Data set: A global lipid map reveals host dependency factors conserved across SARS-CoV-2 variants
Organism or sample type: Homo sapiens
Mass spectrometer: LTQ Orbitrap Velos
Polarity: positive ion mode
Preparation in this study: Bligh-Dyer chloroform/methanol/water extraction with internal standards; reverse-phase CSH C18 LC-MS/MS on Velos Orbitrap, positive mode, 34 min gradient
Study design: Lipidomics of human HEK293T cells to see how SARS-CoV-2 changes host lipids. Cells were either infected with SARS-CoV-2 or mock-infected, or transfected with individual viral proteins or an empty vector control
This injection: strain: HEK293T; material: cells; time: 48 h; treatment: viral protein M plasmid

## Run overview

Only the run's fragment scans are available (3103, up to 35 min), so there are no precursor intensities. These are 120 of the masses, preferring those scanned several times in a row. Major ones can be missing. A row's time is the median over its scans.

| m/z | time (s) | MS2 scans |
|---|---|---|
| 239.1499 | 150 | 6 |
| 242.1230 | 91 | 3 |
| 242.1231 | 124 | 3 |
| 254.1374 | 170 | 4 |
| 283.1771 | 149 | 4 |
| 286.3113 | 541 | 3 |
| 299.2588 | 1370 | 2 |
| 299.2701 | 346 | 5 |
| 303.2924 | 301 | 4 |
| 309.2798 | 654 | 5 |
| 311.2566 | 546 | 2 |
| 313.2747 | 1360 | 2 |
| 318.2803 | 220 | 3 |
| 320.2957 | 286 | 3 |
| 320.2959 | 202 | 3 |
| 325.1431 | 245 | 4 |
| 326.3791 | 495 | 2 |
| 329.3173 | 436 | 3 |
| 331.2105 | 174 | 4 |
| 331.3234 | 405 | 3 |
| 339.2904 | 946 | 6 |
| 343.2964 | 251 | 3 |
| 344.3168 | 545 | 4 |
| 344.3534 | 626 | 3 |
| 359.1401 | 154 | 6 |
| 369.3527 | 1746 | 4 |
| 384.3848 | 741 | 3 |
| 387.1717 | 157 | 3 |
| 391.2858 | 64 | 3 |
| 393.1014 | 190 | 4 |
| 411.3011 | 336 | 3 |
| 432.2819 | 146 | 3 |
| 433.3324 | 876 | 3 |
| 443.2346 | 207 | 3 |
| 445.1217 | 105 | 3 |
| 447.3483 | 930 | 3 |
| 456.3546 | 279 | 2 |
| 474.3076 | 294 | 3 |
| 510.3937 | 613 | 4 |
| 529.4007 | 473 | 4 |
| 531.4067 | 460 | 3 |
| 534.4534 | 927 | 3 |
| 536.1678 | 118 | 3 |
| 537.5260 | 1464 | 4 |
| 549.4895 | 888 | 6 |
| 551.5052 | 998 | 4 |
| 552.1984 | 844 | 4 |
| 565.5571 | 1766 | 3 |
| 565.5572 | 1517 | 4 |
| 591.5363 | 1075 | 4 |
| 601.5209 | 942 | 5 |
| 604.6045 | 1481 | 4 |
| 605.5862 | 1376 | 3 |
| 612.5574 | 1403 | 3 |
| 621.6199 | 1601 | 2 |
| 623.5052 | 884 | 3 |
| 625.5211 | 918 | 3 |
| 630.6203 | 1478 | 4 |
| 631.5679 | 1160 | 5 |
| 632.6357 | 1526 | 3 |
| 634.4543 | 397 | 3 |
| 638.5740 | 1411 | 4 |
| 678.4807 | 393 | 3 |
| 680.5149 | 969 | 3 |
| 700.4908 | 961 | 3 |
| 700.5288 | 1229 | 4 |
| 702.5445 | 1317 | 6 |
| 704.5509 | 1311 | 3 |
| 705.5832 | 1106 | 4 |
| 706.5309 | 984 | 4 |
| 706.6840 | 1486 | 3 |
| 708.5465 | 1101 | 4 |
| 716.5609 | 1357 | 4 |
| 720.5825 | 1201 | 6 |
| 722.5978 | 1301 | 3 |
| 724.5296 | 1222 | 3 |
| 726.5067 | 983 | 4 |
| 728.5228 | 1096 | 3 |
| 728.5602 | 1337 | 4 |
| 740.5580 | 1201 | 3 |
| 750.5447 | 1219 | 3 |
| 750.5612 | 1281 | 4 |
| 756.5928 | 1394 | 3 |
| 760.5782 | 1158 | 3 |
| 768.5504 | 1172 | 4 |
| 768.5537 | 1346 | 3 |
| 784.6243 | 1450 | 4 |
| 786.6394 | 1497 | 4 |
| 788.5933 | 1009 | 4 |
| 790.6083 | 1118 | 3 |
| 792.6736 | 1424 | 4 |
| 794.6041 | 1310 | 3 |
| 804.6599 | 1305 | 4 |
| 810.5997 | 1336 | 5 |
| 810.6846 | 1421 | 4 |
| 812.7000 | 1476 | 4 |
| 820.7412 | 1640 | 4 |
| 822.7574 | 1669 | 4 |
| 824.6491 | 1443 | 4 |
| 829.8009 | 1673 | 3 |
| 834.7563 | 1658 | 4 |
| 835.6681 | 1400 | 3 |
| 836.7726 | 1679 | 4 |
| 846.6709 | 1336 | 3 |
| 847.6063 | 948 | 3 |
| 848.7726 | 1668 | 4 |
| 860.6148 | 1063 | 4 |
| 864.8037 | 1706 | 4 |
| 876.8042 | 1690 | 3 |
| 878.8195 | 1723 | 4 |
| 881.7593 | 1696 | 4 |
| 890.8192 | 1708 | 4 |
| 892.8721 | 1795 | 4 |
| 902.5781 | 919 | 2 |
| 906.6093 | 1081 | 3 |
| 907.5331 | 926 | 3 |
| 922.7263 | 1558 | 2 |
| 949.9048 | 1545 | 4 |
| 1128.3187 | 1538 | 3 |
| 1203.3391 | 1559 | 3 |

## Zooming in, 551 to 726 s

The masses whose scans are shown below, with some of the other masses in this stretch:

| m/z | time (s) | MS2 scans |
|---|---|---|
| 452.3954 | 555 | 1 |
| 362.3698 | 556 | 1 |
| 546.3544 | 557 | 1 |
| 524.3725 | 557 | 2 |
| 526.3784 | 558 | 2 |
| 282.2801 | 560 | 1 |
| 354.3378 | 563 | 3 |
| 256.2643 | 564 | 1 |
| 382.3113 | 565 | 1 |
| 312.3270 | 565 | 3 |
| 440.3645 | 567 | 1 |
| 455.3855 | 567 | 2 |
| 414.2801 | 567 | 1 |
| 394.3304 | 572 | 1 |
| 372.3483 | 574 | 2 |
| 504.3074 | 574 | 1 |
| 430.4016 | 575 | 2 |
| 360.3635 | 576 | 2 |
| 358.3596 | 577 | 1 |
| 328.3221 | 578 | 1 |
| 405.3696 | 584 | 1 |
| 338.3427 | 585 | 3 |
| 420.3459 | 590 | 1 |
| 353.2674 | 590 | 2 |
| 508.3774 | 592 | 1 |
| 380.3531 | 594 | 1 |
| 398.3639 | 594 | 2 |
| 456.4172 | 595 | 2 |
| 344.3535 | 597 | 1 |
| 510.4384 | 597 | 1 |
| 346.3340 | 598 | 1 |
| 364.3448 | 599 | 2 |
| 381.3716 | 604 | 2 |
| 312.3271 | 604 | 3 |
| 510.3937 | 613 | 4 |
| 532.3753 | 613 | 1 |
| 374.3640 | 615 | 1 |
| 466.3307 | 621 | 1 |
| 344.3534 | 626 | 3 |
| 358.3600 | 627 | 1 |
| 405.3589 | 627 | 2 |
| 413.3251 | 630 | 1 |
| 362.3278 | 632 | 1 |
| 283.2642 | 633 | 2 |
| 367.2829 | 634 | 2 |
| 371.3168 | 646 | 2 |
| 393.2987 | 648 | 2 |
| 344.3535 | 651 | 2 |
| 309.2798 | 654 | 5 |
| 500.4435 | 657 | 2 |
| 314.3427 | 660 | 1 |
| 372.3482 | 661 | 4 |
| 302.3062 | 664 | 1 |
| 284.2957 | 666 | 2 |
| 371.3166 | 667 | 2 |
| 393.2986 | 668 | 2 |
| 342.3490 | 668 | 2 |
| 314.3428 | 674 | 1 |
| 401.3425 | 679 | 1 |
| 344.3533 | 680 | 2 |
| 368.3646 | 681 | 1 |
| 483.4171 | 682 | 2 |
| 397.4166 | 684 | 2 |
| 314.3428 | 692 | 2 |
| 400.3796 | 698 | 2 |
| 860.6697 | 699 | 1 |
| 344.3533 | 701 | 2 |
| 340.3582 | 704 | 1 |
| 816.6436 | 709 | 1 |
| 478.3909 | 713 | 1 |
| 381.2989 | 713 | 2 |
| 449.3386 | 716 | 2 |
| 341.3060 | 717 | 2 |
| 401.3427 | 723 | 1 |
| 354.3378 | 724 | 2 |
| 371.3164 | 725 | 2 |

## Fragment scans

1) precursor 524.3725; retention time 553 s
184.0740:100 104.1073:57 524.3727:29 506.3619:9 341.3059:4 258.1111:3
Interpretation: lysophosphatidylcholine; LPC 18:0; C26H54NO7P; [M+H]+. The spectrum gives chain length, not branching or attachment site.
Peaks: 104.1073 C5H14NO+; 184.0740 C5H15NO4P+; 506.3619 C26H53NO6P+ (loss of H2O); 524.3727 C26H55NO7P+ precursor

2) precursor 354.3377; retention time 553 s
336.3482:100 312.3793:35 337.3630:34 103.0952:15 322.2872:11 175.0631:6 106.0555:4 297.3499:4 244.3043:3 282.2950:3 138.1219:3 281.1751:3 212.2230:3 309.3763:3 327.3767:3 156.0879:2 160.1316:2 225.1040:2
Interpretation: Best ion formula, uncertain: C22H44NO2+. Much of the strong signal is not assigned to this ion.

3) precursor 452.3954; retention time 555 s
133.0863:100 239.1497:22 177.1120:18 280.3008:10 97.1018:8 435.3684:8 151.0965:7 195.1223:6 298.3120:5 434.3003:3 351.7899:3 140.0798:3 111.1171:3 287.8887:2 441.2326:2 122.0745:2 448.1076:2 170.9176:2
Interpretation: Tentatively CCCCCCCCCCCCCCOCCOCCOCCOCCOCCO or a related isomer (C24H50O6, [M+NH4]+). Confidence 0.52. Class: Organooxygen compounds.
Peaks: 97.1018 C7H13+; 151.0965 C6H15O4+; 239.1497 C10H23O6+; 435.3684 C24H51O6+ (loss of NH3)
Chance of each structure for C24H50O6 [M+NH4]+: CCCCCCCCCCCCCCOCCOCCOCCOCCOCCO 0.32; other 0.68

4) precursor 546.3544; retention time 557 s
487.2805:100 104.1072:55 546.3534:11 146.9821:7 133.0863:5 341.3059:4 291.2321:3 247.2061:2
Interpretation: Appears at about the same time as scan 1, and the two masses fit one molecule, C26H54NO7P, as [M+H]+ there and [M+Na]+ here. Probably LPC 18:0, C26H54NO7P, as [M+Na]+. Confidence 0.70.
Peaks: 104.1072 C5H14NO+; 146.9821 C2H5NaO4P+; 341.3059 C21H41O3+; 487.2805 C23H45NaO7P+ (loss of C3H9N); 546.3534 C26H54NNaO7P+ precursor

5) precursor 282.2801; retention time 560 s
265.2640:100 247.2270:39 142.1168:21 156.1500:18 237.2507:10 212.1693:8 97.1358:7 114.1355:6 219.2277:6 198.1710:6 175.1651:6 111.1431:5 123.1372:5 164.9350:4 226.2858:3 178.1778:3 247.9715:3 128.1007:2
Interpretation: Best ion formula, uncertain: C18H36NO+. Much of the strong signal is not assigned to this ion.

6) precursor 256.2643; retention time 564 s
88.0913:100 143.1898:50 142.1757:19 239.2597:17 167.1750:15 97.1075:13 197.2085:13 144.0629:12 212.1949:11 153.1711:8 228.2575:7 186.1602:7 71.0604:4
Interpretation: Best ion formula, uncertain: C16H34NO+. This scan alone may not settle the call. Much of the strong signal is not assigned to this ion.

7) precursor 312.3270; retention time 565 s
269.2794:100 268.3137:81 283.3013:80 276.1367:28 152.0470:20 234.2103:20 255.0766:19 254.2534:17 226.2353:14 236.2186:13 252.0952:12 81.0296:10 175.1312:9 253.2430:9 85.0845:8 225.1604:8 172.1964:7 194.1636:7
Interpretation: Best ion formula, uncertain: C20H42NO+. Much of the strong signal is not assigned to this ion.

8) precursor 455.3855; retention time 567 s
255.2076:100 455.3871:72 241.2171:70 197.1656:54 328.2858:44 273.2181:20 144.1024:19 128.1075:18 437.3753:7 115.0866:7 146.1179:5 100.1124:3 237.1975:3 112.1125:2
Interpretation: Best ion formula, uncertain: C26H51N2O4+. Confidence 0.87.
Peaks: 115.0866 C5H11N2O+; 128.1075 C7H14NO+; 144.1024 C7H14NO2+; 146.1179 C7H16NO2+; 197.1656 C11H21N2O+; 241.2171 C15H29O2+; 255.2076 C14H27N2O2+; 273.2181 C14H29N2O3+; 328.2858 C19H38NO3+; 437.3753 C26H49N2O3+ (loss of H2O); 455.3871 C26H51N2O4+ precursor

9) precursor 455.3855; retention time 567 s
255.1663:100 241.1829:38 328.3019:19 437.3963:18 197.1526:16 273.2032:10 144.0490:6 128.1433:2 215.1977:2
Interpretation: Best ion formula, uncertain: C26H51N2O4+. This scan alone may not settle the call. Much of the strong signal is not assigned to this ion.

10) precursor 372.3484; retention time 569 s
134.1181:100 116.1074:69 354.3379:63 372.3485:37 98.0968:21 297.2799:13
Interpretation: Ion C22H46NO3+, likely [M+H]+ of C22H45NO3; structure open. Confidence 0.99. Class: Fatty Acyls.
Peaks: 98.0968 C6H12N+; 116.1074 C6H14NO+; 134.1181 C6H16NO2+; 297.2799 C19H37O2+ (loss of C3H9NO); 354.3379 C22H44NO2+ (loss of H2O); 372.3485 C22H46NO3+ precursor
Chance of each structure for C22H45NO3 [M+H]+: N,N-bis(2-hydroxypropyl)hexadecanamide, CCCCCCCCCCCCCCCC(=O)N(CC(C)O)CC(C)O 0.47; other 0.53

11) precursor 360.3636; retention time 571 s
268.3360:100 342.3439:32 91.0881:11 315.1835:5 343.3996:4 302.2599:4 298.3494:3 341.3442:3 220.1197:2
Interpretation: Best ion formula, uncertain: C25H46N+. Much of the strong signal is not assigned to this ion.

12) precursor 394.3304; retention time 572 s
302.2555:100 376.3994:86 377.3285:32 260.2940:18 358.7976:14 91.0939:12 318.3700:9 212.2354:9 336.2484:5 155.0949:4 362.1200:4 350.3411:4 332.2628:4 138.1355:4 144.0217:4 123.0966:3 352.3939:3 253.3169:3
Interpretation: Composition C22H45NNaO3+; not identified further. Another ion of the same compound would help confirm this.

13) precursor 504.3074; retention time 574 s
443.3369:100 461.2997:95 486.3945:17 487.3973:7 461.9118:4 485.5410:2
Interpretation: Best ion formula, uncertain: C23H48NNaO7P+. This scan alone may not settle the call.

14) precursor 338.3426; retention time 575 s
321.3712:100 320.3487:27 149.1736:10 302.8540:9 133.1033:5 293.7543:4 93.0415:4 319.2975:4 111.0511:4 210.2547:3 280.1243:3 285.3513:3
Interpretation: Best ion formula, uncertain: C22H44NO+. This scan alone may not settle the call. Much of the strong signal is not assigned to this ion.

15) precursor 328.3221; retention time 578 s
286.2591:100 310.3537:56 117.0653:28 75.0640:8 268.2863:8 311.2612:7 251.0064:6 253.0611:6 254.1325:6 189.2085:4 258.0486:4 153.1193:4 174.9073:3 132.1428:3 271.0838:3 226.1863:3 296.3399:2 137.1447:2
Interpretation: Best ion formula, uncertain: C20H42NO2+. Much of the strong signal is not assigned to this ion.

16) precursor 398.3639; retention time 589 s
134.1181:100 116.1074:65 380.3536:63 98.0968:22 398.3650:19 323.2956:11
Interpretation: A weak lead: FA 18:1 amide of diisopropanolamine, C24H47NO3, [M+H]+. Confidence 0.62.
Peaks: 98.0968 C6H12N+; 116.1074 C6H14NO+; 134.1181 C6H16NO2+; 323.2956 C21H39O2+ (loss of C3H9NO); 380.3536 C24H46NO2+ (loss of H2O); 398.3650 C24H48NO3+ precursor

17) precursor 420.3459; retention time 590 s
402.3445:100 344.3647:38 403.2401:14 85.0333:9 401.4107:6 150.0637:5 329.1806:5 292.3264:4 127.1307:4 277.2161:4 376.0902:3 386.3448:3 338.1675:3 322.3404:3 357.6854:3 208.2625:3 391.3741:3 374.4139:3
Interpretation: Composition C24H47NNaO3+; not identified further. Another ion of the same compound would help confirm this. Much of the strong signal is not assigned to this ion.

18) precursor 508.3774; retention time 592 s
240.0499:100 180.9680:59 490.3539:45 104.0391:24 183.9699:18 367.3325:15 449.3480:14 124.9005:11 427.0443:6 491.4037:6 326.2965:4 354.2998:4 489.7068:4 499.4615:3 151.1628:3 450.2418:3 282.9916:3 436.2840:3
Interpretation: Best ion formula, uncertain: C26H55NO6P+.

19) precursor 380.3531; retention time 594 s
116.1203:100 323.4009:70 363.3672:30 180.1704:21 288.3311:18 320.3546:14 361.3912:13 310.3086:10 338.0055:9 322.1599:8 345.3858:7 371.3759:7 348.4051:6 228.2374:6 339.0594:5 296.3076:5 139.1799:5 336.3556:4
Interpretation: Composition C24H46NO2+; not identified further. Another ion of the same compound would help confirm this.

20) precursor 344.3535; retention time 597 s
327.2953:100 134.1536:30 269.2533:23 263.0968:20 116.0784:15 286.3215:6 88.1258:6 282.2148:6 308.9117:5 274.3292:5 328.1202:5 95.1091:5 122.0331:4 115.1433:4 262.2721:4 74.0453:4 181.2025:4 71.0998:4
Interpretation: Composition C21H46NO2+; not identified further. This scan alone may not settle the call. Much of the strong signal is not assigned to this ion.

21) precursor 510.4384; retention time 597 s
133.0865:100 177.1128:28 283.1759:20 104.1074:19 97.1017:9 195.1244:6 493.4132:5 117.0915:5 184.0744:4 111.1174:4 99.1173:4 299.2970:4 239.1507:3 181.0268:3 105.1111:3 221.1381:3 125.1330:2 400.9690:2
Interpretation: Tentatively CCCCCCCCCCCCCCCOCCOCCOCCOCCOCCOCCO or a related isomer (C27H56O7, [M+NH4]+). Confidence 0.52. Class: Organooxygen compounds.
Peaks: 97.1017 C7H13+; 111.1174 C8H15+; 117.0915 C6H13O2+; 283.1759 C12H27O7+
Chance of each structure for C27H56O7 [M+NH4]+: CCCCCCCCCCCCCCCOCCOCCOCCOCCOCCOCCO 0.27; other 0.73

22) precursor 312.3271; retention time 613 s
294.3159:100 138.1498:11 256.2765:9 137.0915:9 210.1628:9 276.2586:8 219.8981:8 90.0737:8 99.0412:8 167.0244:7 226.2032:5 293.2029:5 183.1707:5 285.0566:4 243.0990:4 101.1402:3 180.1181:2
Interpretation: Composition C20H42NO+; not identified further. Confidence 0.90.
Peaks: 294.3159 C20H40N+ (loss of H2O)

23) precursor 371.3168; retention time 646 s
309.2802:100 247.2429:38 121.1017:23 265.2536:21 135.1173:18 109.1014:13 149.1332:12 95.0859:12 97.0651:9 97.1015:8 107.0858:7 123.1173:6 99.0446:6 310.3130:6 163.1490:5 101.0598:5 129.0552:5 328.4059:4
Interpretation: Ion C22H43O4+, likely [M+H]+ of C22H42O4; structure open. Confidence 0.98. Class: Fatty Acyls.
Peaks: 95.0859 C7H11+; 97.0651 C6H9O+; 97.1015 C7H13+; 99.0446 C5H7O2+; 101.0598 C5H9O2+; 107.0858 C8H11+; 109.1014 C8H13+; 121.1017 C9H13+; 123.1173 C9H15+; 129.0552 C6H9O3+; 135.1173 C10H15+; 149.1332 C11H17+; 163.1490 C12H19+; 265.2536 C18H33O+; 309.2802 C20H37O2+ (loss of C2H6O2)
Chance of each structure for C22H42O4 [M+H]+: 2-(2-hydroxyethoxy)ethyl (Z)-octadec-9-enoate, CCCCCCCCC=CCCCCCCCC(=O)OCCOCCO 0.48; other 0.52

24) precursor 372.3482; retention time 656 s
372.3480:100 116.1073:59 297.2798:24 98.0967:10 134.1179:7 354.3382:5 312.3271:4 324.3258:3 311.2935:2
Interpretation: Ion C22H46NO3+, likely [M+H]+ of C22H45NO3; structure open. Confidence 0.98. Class: Fatty Acyls.
Peaks: 98.0967 C6H12N+; 116.1073 C6H14NO+; 134.1179 C6H16NO2+; 297.2798 C19H37O2+ (loss of C3H9NO); 312.3271 C20H42NO+ (loss of C2H4O2); 354.3382 C22H44NO2+ (loss of H2O); 372.3480 C22H46NO3+ precursor
Chance of each structure for C22H45NO3 [M+H]+: N,N-bis(2-hydroxypropyl)hexadecanamide, CCCCCCCCCCCCCCCC(=O)N(CC(C)O)CC(C)O 0.10; other 0.90

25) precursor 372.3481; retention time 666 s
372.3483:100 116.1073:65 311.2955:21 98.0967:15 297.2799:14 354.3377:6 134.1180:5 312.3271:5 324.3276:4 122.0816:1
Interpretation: Ion C22H46NO3+, likely [M+H]+ of C22H45NO3; structure open. Confidence 0.98. Class: Fatty Acyls.
Peaks: 98.0967 C6H12N+; 116.1073 C6H14NO+; 134.1180 C6H16NO2+; 297.2799 C19H37O2+ (loss of C3H9NO); 311.2955 C20H39O2+ (loss of C2H7NO); 312.3271 C20H42NO+ (loss of C2H4O2); 324.3276 C21H42NO+ (loss of CH4O2); 354.3377 C22H44NO2+ (loss of H2O); 372.3483 C22H46NO3+ precursor
Chance of each structure for C22H45NO3 [M+H]+: N,N-bis(2-hydroxypropyl)hexadecanamide, CCCCCCCCCCCCCCCC(=O)N(CC(C)O)CC(C)O 0.10; other 0.90

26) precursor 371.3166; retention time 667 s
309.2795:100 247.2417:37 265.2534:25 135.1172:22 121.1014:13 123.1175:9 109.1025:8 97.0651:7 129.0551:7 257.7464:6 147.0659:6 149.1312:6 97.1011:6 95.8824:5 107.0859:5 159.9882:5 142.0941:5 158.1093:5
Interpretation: Ion C22H43O4+, likely [M+H]+ of C22H42O4; structure open. Confidence 0.97. Class: Fatty Acyls.
Peaks: 97.0651 C6H9O+; 97.1011 C7H13+; 107.0859 C8H11+; 109.1025 C8H13+; 121.1014 C9H13+; 123.1175 C9H15+; 129.0551 C6H9O3+; 135.1172 C10H15+; 147.0659 C6H11O4+; 265.2534 C18H33O+; 309.2795 C20H37O2+ (loss of C2H6O2)
Chance of each structure for C22H42O4 [M+H]+: 2-(2-hydroxyethoxy)ethyl (Z)-octadec-9-enoate, CCCCCCCCC=CCCCCCCCC(=O)OCCOCCO 0.48; other 0.52

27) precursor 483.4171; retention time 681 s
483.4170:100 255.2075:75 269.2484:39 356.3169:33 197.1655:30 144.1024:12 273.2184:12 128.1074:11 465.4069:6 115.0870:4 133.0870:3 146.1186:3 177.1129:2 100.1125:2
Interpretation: Composition C28H55N2O4+; not identified further. Confidence 0.95.
Peaks: 115.0870 C5H11N2O+; 128.1074 C7H14NO+; 144.1024 C7H14NO2+; 146.1186 C7H16NO2+; 197.1655 C11H21N2O+; 255.2075 C14H27N2O2+; 269.2484 C17H33O2+; 273.2184 C14H29N2O3+; 356.3169 C21H42NO3+; 465.4069 C28H53N2O3+ (loss of H2O); 483.4170 C28H55N2O4+ precursor

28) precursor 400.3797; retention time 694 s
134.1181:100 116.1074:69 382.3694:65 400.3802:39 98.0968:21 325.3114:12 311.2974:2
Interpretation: Ion C24H50NO3+, likely [M+H]+ of C24H49NO3; structure open. Confidence 0.99. Class: Fatty Acyls.
Peaks: 98.0968 C6H12N+; 116.1074 C6H14NO+; 134.1181 C6H16NO2+; 325.3114 C21H41O2+ (loss of C3H9NO); 382.3694 C24H48NO2+ (loss of H2O); 400.3802 C24H50NO3+ precursor
Chance of each structure for C24H49NO3 [M+H]+: N,N-bis(2-hydroxypropyl)octadecanamide, CCCCCCCCCCCCCCCCCC(=O)N(CC(C)O)CC(C)O 0.23; other 0.77

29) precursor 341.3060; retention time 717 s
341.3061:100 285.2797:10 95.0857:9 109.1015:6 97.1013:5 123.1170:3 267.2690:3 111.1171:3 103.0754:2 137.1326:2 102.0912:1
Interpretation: Composition C21H41O3+; not identified further. Confidence 1.00. Class: Glycerolipids.
Peaks: 95.0857 C7H11+; 97.1013 C7H13+; 103.0754 C5H11O2+; 109.1015 C8H13+; 111.1171 C8H15+; 123.1170 C9H15+; 137.1326 C10H17+; 267.2690 C18H35O+ (loss of C3H6O2); 285.2797 C18H37O2+ (loss of C3H4O); 341.3061 C21H41O3+ precursor

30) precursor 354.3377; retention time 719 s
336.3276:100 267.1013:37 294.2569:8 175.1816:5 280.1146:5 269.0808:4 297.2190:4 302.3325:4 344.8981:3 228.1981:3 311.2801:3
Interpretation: Composition C22H44NO2+; not identified further. Confidence 0.97.
Peaks: 336.3276 C22H42NO+ (loss of H2O)

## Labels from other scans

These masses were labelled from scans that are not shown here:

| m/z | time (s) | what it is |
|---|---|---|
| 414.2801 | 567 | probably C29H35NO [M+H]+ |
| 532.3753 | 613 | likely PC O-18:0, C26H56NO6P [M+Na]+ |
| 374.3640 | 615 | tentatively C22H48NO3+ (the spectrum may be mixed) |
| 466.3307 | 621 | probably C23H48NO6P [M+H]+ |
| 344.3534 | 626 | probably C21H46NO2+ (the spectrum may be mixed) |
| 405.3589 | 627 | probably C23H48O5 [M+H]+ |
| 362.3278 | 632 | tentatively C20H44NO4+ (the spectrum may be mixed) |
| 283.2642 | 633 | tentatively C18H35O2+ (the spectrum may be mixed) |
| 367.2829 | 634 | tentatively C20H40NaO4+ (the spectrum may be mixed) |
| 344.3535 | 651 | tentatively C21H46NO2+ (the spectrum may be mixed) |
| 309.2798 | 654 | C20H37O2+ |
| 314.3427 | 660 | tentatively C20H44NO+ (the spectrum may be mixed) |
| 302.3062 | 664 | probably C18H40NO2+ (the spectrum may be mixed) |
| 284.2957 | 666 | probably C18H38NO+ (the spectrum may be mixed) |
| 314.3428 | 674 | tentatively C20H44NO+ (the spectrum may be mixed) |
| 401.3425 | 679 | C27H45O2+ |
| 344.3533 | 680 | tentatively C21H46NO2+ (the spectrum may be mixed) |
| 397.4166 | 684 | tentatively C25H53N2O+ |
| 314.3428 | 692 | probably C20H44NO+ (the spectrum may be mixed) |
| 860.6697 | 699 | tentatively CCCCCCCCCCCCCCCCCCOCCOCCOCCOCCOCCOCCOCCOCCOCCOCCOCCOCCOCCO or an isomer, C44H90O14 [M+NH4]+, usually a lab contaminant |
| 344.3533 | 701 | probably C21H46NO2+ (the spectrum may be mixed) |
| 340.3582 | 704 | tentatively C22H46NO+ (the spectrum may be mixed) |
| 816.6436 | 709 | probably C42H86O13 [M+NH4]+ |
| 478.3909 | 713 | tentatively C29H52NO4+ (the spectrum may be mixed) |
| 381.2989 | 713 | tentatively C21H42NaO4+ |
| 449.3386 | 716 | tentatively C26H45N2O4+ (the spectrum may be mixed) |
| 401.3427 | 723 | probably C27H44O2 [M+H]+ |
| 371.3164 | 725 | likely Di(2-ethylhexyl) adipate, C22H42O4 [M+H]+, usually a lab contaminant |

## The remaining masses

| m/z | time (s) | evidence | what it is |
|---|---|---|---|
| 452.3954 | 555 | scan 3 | tentatively CCCCCCCCCCCCCCOCCOCCOCCOCCOCCO or an isomer, C24H50O6 [M+NH4]+, usually a lab contaminant |
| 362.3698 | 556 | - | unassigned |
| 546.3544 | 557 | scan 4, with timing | probably [M+Na]+ of the molecule that gives 524.3725 (LPC 18:0) |
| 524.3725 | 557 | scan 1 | LPC 18:0, C26H54NO7P [M+H]+ |
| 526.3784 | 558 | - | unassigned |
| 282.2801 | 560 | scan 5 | tentatively C18H36NO+ (the spectrum may be mixed) |
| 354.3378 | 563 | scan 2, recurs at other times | tentatively C22H44NO2+ (the spectrum may be mixed) (perhaps background, or a peak's tail) |
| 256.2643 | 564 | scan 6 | tentatively C16H34NO+ (the spectrum may be mixed) |
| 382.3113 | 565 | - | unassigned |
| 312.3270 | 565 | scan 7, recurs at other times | tentatively C20H42NO+ (the spectrum may be mixed) (perhaps background, or a peak's tail) |
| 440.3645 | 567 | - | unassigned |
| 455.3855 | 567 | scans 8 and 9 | tentatively C26H51N2O4+ |
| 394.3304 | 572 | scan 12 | probably C22H45NNaO3+ |
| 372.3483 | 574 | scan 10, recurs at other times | probably C22H45NO3 [M+H]+ (perhaps background, or a peak's tail) |
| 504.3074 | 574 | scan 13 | tentatively C23H48NNaO7P+ |
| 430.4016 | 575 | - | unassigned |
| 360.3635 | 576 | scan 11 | tentatively C25H46N+ (the spectrum may be mixed) |
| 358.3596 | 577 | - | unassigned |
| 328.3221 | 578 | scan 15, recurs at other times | tentatively C20H42NO2+ (the spectrum may be mixed) (perhaps background, or a peak's tail) |
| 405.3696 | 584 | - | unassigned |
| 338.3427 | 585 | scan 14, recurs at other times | tentatively C22H44NO+ (the spectrum may be mixed) (perhaps background, or a peak's tail) |
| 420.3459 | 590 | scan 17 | probably C24H47NNaO3+ (the spectrum may be mixed) |
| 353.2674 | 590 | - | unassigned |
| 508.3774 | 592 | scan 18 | tentatively C26H55NO6P+ |
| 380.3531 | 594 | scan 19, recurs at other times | probably C24H46NO2+ (perhaps background, or a peak's tail) |
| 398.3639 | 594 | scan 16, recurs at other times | tentatively FA 18:1 amide of diisopropanolamine, C24H47NO3 [M+H]+, usually a lab contaminant (perhaps background, or a peak's tail) |
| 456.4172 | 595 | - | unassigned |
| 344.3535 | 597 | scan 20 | probably C21H46NO2+ (the spectrum may be mixed) |
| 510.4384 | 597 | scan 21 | tentatively CCCCCCCCCCCCCCCOCCOCCOCCOCCOCCOCCO or an isomer, C27H56O7 [M+NH4]+, usually a lab contaminant |
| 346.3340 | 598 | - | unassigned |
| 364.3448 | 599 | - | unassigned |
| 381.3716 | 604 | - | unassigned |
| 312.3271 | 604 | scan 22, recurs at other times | C20H42NO+ (perhaps background, or a peak's tail) |
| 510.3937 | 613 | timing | probably [M+H]+ of the molecule that gives 532.3753 (likely PC O-18:0) |
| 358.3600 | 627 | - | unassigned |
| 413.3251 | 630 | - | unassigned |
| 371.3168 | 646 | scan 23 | probably C22H42O4 [M+H]+ |
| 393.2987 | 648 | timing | probably [M+Na]+ of the molecule that gives 371.3168 (C22H42O4) |
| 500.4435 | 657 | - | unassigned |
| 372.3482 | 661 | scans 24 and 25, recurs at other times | probably C22H45NO3 [M+H]+ (perhaps background, or a peak's tail) |
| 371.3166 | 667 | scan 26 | probably C22H42O4 [M+H]+ |
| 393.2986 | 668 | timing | probably [M+Na]+ of the molecule that gives 371.3166 (C22H42O4) |
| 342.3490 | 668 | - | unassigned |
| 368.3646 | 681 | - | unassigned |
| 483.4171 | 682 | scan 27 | C28H55N2O4+ |
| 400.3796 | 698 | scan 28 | probably C24H49NO3 [M+H]+ |
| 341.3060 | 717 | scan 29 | C21H41O3+ |
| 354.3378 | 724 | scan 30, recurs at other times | C22H44NO2+ (perhaps background, or a peak's tail) |

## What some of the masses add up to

- At 557 s, 2 masses probably come from one molecule, LPC 18:0 (C26H54NO7P): 524.3725 [M+H]+ and 546.3544 [M+Na]+.
- At 613 s, 2 masses probably come from one molecule, likely PC O-18:0 (C26H56NO6P): 532.3753 [M+Na]+ and 510.3937 [M+H]+.
- At 646 s, 2 masses probably come from one molecule, C22H42O4: 371.3168 [M+H]+ and 393.2987 [M+Na]+.
- At 667 s, 2 masses probably come from one molecule, C22H42O4: 371.3166 [M+H]+ and 393.2986 [M+Na]+.